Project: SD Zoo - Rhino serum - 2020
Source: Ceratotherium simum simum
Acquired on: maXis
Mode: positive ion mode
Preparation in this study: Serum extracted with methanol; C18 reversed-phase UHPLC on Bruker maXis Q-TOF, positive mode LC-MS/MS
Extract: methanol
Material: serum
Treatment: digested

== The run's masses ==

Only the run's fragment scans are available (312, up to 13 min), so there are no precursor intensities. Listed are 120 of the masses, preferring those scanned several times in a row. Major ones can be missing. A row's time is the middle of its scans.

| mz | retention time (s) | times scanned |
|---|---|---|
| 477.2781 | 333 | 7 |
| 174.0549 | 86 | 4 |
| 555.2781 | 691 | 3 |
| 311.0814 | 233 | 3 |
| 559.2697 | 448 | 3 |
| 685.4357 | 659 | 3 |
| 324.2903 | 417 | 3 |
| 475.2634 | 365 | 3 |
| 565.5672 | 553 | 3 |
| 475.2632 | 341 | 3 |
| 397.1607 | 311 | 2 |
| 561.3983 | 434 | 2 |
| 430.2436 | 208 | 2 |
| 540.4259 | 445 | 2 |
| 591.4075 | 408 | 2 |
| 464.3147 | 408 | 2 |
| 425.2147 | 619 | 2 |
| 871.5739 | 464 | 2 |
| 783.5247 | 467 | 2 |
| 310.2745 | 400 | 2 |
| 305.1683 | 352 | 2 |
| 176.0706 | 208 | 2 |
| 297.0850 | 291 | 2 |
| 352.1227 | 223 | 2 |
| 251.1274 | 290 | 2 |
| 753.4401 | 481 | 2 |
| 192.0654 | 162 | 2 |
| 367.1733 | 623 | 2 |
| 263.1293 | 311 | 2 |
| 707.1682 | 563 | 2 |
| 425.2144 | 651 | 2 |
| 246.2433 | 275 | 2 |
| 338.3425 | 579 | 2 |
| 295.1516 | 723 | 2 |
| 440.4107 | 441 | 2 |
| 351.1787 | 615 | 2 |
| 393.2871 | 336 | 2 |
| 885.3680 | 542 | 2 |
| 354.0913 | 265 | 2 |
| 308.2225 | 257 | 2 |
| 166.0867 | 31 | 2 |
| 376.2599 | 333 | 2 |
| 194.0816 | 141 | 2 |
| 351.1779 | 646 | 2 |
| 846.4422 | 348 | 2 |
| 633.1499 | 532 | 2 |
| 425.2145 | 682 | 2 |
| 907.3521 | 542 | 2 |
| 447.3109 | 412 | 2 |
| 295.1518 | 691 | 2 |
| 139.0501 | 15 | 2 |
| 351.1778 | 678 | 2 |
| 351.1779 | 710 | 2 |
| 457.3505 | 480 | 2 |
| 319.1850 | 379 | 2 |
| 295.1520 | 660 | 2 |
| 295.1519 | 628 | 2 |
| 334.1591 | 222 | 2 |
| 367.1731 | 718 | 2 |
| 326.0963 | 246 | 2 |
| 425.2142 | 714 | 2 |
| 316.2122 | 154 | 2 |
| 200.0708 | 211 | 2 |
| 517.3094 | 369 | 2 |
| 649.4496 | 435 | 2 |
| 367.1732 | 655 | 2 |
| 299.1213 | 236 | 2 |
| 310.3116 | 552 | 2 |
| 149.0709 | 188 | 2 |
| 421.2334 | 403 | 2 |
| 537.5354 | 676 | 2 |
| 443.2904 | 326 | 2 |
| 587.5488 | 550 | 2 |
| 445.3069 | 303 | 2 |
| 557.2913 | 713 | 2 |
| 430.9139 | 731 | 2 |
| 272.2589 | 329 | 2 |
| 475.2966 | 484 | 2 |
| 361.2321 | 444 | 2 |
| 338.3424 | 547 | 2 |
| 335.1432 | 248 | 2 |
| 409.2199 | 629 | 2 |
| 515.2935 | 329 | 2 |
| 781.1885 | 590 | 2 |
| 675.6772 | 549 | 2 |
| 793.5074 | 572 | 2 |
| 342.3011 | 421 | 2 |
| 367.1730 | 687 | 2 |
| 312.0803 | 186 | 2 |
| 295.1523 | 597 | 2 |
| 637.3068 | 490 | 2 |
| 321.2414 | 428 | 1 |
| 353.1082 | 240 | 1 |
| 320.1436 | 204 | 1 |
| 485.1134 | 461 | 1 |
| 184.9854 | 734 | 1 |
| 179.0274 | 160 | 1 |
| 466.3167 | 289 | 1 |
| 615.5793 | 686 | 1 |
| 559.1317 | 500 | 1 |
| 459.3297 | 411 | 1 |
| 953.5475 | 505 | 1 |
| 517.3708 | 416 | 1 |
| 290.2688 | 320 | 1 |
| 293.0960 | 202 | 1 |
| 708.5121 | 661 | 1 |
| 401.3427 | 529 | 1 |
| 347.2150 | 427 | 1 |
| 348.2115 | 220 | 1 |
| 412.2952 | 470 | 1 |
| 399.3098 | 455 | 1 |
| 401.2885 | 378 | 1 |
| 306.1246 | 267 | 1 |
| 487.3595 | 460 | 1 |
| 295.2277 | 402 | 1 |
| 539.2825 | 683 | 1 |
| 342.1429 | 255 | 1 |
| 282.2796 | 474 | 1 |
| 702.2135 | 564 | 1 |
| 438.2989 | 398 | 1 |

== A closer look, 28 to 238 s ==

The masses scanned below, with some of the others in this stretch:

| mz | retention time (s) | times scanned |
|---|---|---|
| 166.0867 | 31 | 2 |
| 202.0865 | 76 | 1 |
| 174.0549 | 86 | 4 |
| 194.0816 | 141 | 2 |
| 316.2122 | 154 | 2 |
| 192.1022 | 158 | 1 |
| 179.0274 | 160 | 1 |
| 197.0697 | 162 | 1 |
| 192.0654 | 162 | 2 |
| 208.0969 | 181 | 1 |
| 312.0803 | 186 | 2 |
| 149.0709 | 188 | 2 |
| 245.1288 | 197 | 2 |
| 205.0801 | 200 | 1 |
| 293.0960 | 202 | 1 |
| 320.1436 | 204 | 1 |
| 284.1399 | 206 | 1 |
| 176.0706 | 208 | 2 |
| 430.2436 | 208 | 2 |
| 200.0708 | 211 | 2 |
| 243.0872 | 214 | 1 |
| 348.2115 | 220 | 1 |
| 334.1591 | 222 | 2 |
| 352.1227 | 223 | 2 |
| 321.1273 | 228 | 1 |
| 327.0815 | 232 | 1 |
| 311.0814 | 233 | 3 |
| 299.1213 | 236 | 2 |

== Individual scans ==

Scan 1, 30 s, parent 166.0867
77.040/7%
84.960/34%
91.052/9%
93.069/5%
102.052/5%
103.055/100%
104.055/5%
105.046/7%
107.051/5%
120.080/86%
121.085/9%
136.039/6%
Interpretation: Likely Phenylalanine, NC(Cc1ccccc1)C(=O)O (C9H11NO2, [M+H]+). Class: Carboxylic acids and derivatives.
Chance of each structure for C9H11NO2 [M+H]+:
  0.90 Phenylalanine, NC(Cc1ccccc1)C(=O)O
  0.10 not listed
Peaks:
  93.069 C7H9+ (piece *Cc1ccccc1)
  103.055 C8H7+ loss of CH5NO2
  120.080 C8H10N+ phenylalanine immonium
  136.039 C7H6NO2+ loss of C2H6

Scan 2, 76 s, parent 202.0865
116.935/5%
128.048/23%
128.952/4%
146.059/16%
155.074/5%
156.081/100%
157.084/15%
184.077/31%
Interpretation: Neutral losses: CH2O2 to 156.081. Small ions: 156.081 C11H10N+. Formula: undetermined. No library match.

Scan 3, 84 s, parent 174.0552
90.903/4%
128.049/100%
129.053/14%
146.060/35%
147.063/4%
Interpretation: [M+H]+ of C10H7NO2; best candidate, uncertain: 2-quinolinecarboxylic acid, O=C(O)c1ccc2ccccc2n1.
Chance of each structure for C10H7NO2 [M+H]+:
  0.64 2-quinolinecarboxylic acid, O=C(O)c1ccc2ccccc2n1
  0.36 not listed
Peaks:
  128.049 C9H6N+ loss of CH2O2
  146.060 C9H8NO+ loss of CO

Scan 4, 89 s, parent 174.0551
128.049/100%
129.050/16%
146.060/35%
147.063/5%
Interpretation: [M+H]+ of C10H7NO2; best candidate, uncertain: 2-quinolinecarboxylic acid, O=C(O)c1ccc2ccccc2n1.
Chance of each structure for C10H7NO2 [M+H]+:
  0.64 2-quinolinecarboxylic acid, O=C(O)c1ccc2ccccc2n1
  0.36 not listed
Peaks:
  128.049 C9H6N+ loss of CH2O2
  146.060 C9H8NO+ loss of CO

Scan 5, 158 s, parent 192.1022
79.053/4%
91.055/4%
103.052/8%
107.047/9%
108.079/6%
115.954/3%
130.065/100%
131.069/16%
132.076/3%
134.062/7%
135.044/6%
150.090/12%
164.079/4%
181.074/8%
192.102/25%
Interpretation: The ion is C11H14NO2+.
Peaks:
  130.065 C9H8N+ loss of C2H6O2
  135.044 C8H7O2+ loss of C3H7N
  150.090 C9H12NO+ loss of C2H2O
  192.102 C11H14NO2+ (precursor)

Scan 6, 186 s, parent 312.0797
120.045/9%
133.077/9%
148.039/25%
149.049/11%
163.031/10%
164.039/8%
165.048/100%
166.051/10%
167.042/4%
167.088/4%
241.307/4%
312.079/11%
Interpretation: Tentative composition C16H14N3O2S+.
Peaks:
  133.077 C8H9N2+
  148.039 C8H6NO2+
  165.048 C8H9N2S+
  312.079 C16H14N3O2S+ (precursor)

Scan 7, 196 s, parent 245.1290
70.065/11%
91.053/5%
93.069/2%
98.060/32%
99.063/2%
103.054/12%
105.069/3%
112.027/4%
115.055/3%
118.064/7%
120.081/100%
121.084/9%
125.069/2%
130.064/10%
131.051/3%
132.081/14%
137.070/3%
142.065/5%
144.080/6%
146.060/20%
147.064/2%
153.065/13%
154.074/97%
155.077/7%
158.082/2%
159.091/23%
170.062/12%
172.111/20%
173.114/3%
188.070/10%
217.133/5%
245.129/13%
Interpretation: The ion is C14H17N2O2+. Class: Carboxylic acids and derivatives.
Peaks:
  70.065 C4H8N+
  91.053 C7H7+
  98.060 C5H8NO+
  103.054 C8H7+
  118.064 C8H8N+
  120.081 C8H10N+
  130.064 C9H8N+
  132.081 C9H10N+
  142.065 C10H8N+
  144.080 C10H10N+
  146.060 C9H8NO+ loss of C5H9NO
  153.065 C7H9N2O2+ loss of C7H8
  154.074 C7H10N2O2+•
  159.091 C10H11N2+ loss of C4H6O2
  172.111 C12H14N+ loss of C2H3NO2
  188.070 C11H10NO2+ loss of C3H7N
  217.133 C13H17N2O+ loss of CO
  245.129 C14H17N2O2+ (precursor)

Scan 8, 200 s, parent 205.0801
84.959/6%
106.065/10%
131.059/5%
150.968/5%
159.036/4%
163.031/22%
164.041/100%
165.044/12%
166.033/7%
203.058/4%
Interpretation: Ion C11H13N2S+, likely [M+H]+ of C11H12N2S; structure open.
Peaks:
  106.065 C7H8N+ loss of C4H5NS
  131.059 C8H7N2+ loss of C3H6S
  164.041 C8H8N2S+•

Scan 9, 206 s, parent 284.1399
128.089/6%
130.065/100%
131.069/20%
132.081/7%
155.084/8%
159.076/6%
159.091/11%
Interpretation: Likely cyclo(L-Trp-L-Pro), O=C1NC(Cc2c[nH]c3ccccc23)C(=O)N2CCCC12 or a close isomer (C16H17N3O2, [M+H]+).
Peaks:
  130.065 C9H8N+
  132.081 C9H10N+
  159.091 C10H11N2+

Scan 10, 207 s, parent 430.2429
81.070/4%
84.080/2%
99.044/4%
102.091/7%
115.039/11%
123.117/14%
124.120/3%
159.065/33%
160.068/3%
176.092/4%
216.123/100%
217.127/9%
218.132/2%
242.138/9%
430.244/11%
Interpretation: Likely COC(=O)CCC(=O)OCCN1C(C)(C)CC(OC(=O)CCC(=O)OC)CC1(C)C (C21H35NO8, [M+H]+). Class: Carboxylic acids and derivatives.
Chance of each structure for C21H35NO8 [M+H]+:
  0.78 COC(=O)CCC(=O)OCCN1C(C)(C)CC(OC(=O)CCC(=O)OC)CC1(C)C
  0.22 not listed
Peaks:
  102.091 C5H12NO+
  115.039 C5H7O3+ (piece *C(=O)CCC(=O)OC)
  123.117 C9H15+
  159.065 C7H11O4+ (piece *CCOC(=O)CCC(=O)OC)
  176.092 C7H14NO4+
  216.123 C10H18NO4+
  242.138 C12H20NO4+
  430.244 C21H36NO8+ (precursor)

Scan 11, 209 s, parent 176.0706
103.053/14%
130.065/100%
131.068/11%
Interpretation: Likely Indole-3-acetic acid, O=C(O)Cc1c[nH]c2ccccc12 (C10H9NO2, [M+H]+). Class: Indoles and derivatives.
Chance of each structure for C10H9NO2 [M+H]+:
  0.71 Indole-3-acetic acid, O=C(O)Cc1c[nH]c2ccccc12
  0.29 not listed
Peaks:
  103.053 C8H7+ loss of C2H3NO2
  130.065 C9H8N+ indolylmethyl (quinolinium)

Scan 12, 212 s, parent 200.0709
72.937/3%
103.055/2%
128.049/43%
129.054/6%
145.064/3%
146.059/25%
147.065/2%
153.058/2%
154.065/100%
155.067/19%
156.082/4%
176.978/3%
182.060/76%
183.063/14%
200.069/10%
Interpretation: Likely 3-quinolin-2-ylprop-2-enoic acid, O=C(O)C=Cc1ccc2ccccc2n1 (C12H9NO2, [M+H]+).
Chance of each structure for C12H9NO2 [M+H]+:
  0.74 3-quinolin-2-ylprop-2-enoic acid, O=C(O)C=Cc1ccc2ccccc2n1
  0.26 not listed
Peaks:
  128.049 C9H6N+ (piece *c1ccc2ccccc2n1)
  146.059 C9H8NO+ loss of C3H2O
  154.065 C11H8N+ loss of CH2O2
  182.060 C12H8NO+ loss of H2O
  200.069 C12H10NO2+ (precursor)

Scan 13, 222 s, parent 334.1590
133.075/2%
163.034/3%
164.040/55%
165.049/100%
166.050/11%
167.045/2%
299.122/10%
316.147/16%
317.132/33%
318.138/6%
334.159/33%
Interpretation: Neutral losses: NH3 to 317.132, H2O to 316.147. Ranked ion formulas (unconfirmed): C17H24N3O2S+ 0.80. Top candidate: [M+H]+ of C17H23N3O2S. If C17H24N3O2S+: fragments: 317.132 C17H21N2O2S+, 316.147 C17H22N3OS+, 299.122 C17H19N2OS+, 165.049 C8H9N2S+. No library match.

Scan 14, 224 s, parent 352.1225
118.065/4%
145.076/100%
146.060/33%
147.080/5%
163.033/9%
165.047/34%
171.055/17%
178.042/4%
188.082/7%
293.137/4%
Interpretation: Ranked ion formulas (unconfirmed): C17H20ClFN3O2+ 0.09. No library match.

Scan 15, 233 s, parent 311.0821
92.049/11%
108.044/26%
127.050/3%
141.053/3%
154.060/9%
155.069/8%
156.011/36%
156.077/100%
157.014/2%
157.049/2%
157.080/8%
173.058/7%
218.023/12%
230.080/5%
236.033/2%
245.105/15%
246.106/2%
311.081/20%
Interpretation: Likely Sulfadimethoxine, COc1cc(NS(=O)(=O)c2ccc(N)cc2)nc(OC)n1 (C12H14N4O4S, [M+H]+). Class: Benzene and substituted derivatives.
Chance of each structure for C12H14N4O4S [M+H]+:
  0.79 Sulfadimethoxine, COc1cc(NS(=O)(=O)c2ccc(N)cc2)nc(OC)n1
  0.09 sulphamoprine, COc1cc(OC)nc(NS(=O)(=O)c2ccc(N)cc2)n1
  0.05 Sulfadoxine, COc1ncnc(NS(=O)(=O)c2ccc(N)cc2)c1OC
  0.07 not listed
Peaks:
  92.049 C6H6N+ (piece *c1ccc(N)cc1)
  108.044 C6H6NO+
  154.060 C6H8N3O2+ (piece *Nc1cc(OC)nc(OC)n1)
  156.011 C6H6NO2S+ (piece *S(=O)(=O)c1ccc(N)cc1)
  156.077 C6H10N3O2+ (piece *Nc1cc(OC)nc(OC)n1)
  218.023 C6H8N3O4S+ (piece *S(=O)(=O)Nc1cc(OC)nc(OC)n1)
  311.081 C12H15N4O4S+ (precursor)

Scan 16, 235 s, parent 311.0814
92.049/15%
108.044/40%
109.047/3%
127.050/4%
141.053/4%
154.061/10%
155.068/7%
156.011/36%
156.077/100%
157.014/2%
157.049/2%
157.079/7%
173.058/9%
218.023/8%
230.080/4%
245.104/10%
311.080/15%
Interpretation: Likely Sulfadimethoxine, COc1cc(NS(=O)(=O)c2ccc(N)cc2)nc(OC)n1 (C12H14N4O4S, [M+H]+). Class: Benzene and substituted derivatives.
Chance of each structure for C12H14N4O4S [M+H]+:
  0.79 Sulfadimethoxine, COc1cc(NS(=O)(=O)c2ccc(N)cc2)nc(OC)n1
  0.09 sulphamoprine, COc1cc(OC)nc(NS(=O)(=O)c2ccc(N)cc2)n1
  0.05 Sulfadoxine, COc1ncnc(NS(=O)(=O)c2ccc(N)cc2)c1OC
  0.07 not listed
Peaks:
  92.049 C6H6N+ (piece *c1ccc(N)cc1)
  108.044 C6H6NO+
  154.061 C6H8N3O2+ (piece *Nc1cc(OC)nc(OC)n1)
  156.011 C6H6NO2S+ (piece *S(=O)(=O)c1ccc(N)cc1)
  156.077 C6H10N3O2+ (piece *Nc1cc(OC)nc(OC)n1)
  218.023 C6H8N3O4S+ (piece *S(=O)(=O)Nc1cc(OC)nc(OC)n1)
  245.104 C12H13N4O2+ loss of H2O2S
  311.080 C12H15N4O4S+ (precursor)

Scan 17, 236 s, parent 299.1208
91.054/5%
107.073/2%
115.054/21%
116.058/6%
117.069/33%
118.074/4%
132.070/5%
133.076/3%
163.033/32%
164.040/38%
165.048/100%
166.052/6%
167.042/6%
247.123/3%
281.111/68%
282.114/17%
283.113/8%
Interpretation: [M+H]+ of C17H18N2OS; best candidate, uncertain: Cc1ccc2nc(SCC(C)(O)c3ccccc3)[nH]c2c1. Class: Benzimidazoles.
Chance of each structure for C17H18N2OS [M+H]+:
  0.64 Cc1ccc2nc(SCC(C)(O)c3ccccc3)[nH]c2c1
  0.36 not listed
Peaks:
  91.054 C7H7+
  115.054 C9H7+
  117.069 C9H9+
  163.033 C8H7N2S+
  164.040 C8H8N2S+•
  165.048 C8H9N2S+
  281.111 C17H17N2S+ loss of H2O

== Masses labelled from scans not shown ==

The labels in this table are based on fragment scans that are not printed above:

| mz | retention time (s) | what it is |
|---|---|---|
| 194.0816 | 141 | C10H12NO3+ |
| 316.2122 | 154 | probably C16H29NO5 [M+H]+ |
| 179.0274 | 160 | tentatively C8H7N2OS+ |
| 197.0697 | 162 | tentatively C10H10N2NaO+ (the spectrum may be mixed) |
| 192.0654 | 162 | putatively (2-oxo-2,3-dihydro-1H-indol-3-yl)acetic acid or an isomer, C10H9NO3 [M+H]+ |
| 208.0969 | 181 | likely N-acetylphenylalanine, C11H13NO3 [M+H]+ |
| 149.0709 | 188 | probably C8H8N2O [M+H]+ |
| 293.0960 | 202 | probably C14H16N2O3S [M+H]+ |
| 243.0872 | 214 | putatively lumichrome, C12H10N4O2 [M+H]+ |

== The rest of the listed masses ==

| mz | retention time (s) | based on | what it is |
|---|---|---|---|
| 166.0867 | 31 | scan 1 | likely Phenylalanine, C9H11NO2 [M+H]+ |
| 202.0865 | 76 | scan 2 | unlabelled |
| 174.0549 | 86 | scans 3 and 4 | tentatively 2-quinolinecarboxylic acid, C10H7NO2 [M+H]+ |
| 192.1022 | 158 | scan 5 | C11H14NO2+ |
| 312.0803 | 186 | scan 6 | tentatively C16H14N3O2S+ |
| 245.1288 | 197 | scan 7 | C14H17N2O2+ |
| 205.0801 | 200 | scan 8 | probably C11H12N2S [M+H]+ |
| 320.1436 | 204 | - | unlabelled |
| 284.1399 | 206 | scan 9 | likely cyclo(L-Trp-L-Pro) or an isomer, C16H17N3O2 [M+H]+ |
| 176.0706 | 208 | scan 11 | likely Indole-3-acetic acid, C10H9NO2 [M+H]+ |
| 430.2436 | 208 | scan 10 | likely COC(=O)CCC(=O)OCCN1C(C)(C)CC(OC(=O)CCC(=O)OC)CC1(C)C, C21H35NO8 [M+H]+, usually a lab contaminant |
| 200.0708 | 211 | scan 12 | likely 3-quinolin-2-ylprop-2-enoic acid, C12H9NO2 [M+H]+ |
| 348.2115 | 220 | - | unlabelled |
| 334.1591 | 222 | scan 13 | unlabelled |
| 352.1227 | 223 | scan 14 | unlabelled |
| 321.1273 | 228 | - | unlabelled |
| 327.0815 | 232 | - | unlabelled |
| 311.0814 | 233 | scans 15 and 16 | likely Sulfadimethoxine, C12H14N4O4S [M+H]+, often an added standard |
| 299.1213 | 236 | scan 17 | tentatively Cc1ccc2nc(SCC(C)(O)c3ccccc3)[nH]c2c1, C17H18N2OS [M+H]+ |